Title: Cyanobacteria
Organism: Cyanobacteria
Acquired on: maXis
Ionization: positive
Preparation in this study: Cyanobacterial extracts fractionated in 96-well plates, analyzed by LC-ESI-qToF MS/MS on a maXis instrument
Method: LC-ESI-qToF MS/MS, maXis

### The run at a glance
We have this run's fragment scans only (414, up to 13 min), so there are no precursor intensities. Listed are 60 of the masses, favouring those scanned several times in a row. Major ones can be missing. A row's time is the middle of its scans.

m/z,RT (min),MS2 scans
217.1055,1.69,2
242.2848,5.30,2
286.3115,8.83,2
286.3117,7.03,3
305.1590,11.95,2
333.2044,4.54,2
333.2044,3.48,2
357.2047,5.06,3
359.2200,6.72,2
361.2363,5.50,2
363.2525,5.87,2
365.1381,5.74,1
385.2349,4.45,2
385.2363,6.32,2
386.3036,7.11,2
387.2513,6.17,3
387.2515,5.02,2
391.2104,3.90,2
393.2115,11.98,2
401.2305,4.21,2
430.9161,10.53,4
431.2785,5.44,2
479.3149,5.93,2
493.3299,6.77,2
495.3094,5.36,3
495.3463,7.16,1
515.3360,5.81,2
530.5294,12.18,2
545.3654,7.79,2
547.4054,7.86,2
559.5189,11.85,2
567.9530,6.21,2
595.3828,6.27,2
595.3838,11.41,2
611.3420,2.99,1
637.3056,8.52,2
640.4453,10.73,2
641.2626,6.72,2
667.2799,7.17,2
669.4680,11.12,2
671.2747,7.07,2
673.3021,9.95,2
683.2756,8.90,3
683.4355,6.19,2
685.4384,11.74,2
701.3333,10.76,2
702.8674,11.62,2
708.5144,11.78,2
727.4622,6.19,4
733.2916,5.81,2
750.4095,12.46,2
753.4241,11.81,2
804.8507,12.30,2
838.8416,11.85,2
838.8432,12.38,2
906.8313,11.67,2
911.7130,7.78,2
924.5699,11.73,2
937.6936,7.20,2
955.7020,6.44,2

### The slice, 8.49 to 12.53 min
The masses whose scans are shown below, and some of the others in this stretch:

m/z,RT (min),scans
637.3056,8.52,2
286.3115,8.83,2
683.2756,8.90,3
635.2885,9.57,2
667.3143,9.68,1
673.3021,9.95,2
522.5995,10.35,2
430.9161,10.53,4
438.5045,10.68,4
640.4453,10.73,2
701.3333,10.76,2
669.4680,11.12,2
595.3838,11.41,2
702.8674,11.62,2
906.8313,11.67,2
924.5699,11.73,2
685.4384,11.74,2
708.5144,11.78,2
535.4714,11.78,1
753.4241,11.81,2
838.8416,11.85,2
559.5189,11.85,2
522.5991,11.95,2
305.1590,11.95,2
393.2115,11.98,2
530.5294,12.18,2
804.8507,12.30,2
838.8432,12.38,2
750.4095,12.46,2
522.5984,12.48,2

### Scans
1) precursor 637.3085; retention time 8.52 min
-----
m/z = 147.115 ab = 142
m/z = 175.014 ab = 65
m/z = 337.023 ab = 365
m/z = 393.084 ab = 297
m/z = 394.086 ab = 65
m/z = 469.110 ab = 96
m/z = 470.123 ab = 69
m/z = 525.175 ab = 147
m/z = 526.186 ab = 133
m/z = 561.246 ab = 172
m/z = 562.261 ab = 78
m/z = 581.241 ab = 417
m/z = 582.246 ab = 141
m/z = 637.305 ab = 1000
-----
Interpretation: Tentative composition C33H51O8P2+. A better scan would help confirm this. (p = 0.73).
Assigned peaks:
637.305 C33H51O8P2+ (precursor)
581.241 C29H43O8P2+ (C4H8 lost)
561.246 C30H43O6P2+ (C3H8O2 lost)
525.175 C25H35O8P2+ (C8H16 lost)
393.084 C15H23O8P2+
175.014 C6H8O4P+
147.115 C11H15+
Possible structures for C33H50O8P2 [M+H]+ (probability):
0.30 CC(C)(C)c1ccc(OP2(=O)OCC3(CO2)COP(=O)(Oc2ccc(C(C)(C)C)cc2C(C)(C)C)OC3)c(C(C)(C)C)c1
0.70 something else

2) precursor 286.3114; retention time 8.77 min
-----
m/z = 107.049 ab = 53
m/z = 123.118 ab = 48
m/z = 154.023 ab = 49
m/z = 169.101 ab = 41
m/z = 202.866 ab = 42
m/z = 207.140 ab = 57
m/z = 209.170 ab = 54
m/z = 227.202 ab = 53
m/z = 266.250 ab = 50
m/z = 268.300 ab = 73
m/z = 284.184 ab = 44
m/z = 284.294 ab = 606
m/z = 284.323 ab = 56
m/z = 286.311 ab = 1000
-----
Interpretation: Tentative composition C18H40NO+.

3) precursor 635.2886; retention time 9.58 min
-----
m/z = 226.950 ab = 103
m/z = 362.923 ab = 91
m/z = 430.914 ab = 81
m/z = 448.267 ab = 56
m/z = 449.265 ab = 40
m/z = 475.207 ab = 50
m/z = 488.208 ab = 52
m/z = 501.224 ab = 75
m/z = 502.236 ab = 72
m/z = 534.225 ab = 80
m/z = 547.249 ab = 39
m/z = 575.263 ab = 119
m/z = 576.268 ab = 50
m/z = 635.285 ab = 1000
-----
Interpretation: Tentative composition C37H39N4O6+. Another ion of the same compound would help confirm this.

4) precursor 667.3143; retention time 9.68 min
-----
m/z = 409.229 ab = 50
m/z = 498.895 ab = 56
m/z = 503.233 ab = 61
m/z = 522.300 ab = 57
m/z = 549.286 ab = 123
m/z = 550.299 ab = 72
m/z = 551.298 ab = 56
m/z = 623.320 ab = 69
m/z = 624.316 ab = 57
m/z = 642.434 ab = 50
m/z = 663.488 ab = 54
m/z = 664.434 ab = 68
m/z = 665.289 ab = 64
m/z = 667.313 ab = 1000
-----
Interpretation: Ion C38H43N4O7+, likely [M+H]+ of C38H42N4O7; structure open. A better scan would help confirm this. (p = 0.85).
Assigned peaks:
667.313 C38H43N4O7+ (precursor)
623.320 C37H43N4O5+ (CO2 lost)
550.299 C36H40NO4+ (C2H3N3O3 lost)
Possible structures for C38H42N4O7 [M+H]+ (probability):
0.36 C=Cc1c(C)c2cc3nc(c4c5nc(cc6[nH]c(cc1[nH]2)c(C)c6CC)C(C)=C5C(=O)OC4(O)C(=O)OCC)C(CCC(=O)OCC)C3C
0.05 COC(=O)CCC1=C(C)C2=NC1=CC1=NC(=Cc3[nH]c(c(=C(C)O)c3C)=CC3=NC(=C2)C(CCC(=O)OC)=C3C)C(C)=C1CCC(=O)OC
0.03 CCOC(=O)CC(O)=c1c(C)c2[nH]c1=CC1=NC(=CC3=NC(=CC4=NC(=C2)C(C)=C4CCC(=O)OC)C(CCC(=O)OC)=C3C)C(C)=C1C
0.56 something else

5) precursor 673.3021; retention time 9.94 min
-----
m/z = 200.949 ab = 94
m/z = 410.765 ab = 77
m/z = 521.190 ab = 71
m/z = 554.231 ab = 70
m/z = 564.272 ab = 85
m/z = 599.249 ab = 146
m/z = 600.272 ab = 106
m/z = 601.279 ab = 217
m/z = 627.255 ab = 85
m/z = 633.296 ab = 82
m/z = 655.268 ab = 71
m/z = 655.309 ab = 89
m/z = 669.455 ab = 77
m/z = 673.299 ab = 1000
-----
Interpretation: Ion C38H42N4NaO6+, likely [M+Na]+ of C38H42N4O6; structure open. A better scan would help confirm this. (p = 0.86).
Assigned peaks:
673.299 C38H42N4NaO6+ (precursor)
633.296 C37H42N2NaO6+ (CN2 lost)
627.255 C36H36N4NaO5+ (C2H6O lost)
600.272 C37H39NNaO5+ (CH3N3O lost)

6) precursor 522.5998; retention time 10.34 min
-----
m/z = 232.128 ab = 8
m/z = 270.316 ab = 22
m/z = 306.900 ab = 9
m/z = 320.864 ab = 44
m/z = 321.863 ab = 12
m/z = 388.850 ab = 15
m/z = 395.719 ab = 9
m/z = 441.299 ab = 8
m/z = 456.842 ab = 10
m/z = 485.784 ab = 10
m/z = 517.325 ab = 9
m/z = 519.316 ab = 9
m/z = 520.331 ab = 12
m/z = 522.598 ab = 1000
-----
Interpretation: Tentative composition C36H76N+. A better scan would help confirm this.

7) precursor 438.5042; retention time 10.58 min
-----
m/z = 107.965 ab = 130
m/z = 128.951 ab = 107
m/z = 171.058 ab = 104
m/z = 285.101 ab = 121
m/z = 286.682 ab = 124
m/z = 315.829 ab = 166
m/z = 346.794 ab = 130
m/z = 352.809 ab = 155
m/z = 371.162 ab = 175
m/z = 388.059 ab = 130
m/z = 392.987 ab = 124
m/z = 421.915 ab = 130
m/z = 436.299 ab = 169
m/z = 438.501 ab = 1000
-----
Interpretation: Tentative composition C30H64N+. A better scan would help confirm this.

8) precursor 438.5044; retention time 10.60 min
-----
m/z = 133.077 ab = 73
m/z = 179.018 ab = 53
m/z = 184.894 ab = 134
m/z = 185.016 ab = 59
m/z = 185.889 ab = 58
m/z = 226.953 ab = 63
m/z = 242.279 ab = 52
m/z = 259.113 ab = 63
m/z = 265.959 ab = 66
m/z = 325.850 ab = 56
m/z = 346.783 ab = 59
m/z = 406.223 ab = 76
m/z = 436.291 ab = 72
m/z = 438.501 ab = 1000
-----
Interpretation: Tentative composition C30H64N+. A better scan would help confirm this.

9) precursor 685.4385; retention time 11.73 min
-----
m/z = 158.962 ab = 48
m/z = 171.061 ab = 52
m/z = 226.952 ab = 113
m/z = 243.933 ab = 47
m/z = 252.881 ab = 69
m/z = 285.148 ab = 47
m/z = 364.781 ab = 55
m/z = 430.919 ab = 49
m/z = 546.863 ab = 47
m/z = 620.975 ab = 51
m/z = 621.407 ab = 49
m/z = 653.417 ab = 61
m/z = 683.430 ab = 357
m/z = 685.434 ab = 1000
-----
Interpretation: Composition C42H63NaO4P+; not identified further. Another ion of the same compound would help confirm this.

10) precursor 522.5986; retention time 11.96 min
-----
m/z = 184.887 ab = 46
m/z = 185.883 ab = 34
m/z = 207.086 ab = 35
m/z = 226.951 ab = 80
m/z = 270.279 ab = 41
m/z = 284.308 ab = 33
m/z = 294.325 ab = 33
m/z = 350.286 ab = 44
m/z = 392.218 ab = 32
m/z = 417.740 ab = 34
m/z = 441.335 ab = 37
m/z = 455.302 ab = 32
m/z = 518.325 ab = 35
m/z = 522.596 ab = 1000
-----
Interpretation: Tentative composition C36H76N+. A better scan would help confirm this.

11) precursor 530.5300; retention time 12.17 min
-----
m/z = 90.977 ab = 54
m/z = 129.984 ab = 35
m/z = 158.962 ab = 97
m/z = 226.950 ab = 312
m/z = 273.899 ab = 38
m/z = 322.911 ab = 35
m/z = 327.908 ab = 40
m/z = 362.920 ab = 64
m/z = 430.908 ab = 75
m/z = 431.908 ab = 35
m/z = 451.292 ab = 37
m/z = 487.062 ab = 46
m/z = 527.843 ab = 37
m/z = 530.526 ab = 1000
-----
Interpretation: Tentative composition C34H69NNaO+. Another ion of the same compound would help confirm this.

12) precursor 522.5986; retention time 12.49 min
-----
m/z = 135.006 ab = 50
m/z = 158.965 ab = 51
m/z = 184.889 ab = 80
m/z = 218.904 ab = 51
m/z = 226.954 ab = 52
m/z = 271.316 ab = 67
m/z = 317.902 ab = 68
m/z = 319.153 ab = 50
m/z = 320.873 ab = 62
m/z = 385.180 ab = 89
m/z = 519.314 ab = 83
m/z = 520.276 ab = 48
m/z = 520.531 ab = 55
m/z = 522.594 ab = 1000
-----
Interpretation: Tentative composition C36H76N+. A better scan would help confirm this.

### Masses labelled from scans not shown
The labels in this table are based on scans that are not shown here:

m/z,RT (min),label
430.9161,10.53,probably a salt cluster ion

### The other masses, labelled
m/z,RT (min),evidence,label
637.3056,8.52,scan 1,tentatively C33H51O8P2+
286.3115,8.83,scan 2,tentatively C18H40NO+
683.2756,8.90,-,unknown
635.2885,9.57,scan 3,tentatively C37H39N4O6+
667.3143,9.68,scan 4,probably C38H42N4O7 [M+H]+
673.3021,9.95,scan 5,probably C38H42N4O6 [M+Na]+
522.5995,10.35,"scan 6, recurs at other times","tentatively C36H76N+ (perhaps background, or a peak's tail)"
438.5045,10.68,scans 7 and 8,tentatively C30H64N+
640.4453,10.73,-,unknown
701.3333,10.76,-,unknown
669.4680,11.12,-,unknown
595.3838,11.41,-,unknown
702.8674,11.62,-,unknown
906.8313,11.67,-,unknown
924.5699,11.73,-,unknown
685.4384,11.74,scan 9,probably C42H63NaO4P+
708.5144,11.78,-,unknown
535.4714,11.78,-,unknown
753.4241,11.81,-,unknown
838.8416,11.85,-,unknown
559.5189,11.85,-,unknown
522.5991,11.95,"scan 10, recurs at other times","tentatively C36H76N+ (perhaps background, or a peak's tail)"
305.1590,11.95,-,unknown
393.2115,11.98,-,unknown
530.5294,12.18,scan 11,tentatively C34H69NNaO+
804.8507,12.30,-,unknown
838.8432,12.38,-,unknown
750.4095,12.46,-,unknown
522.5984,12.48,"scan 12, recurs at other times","tentatively C36H76N+ (perhaps background, or a peak's tail)"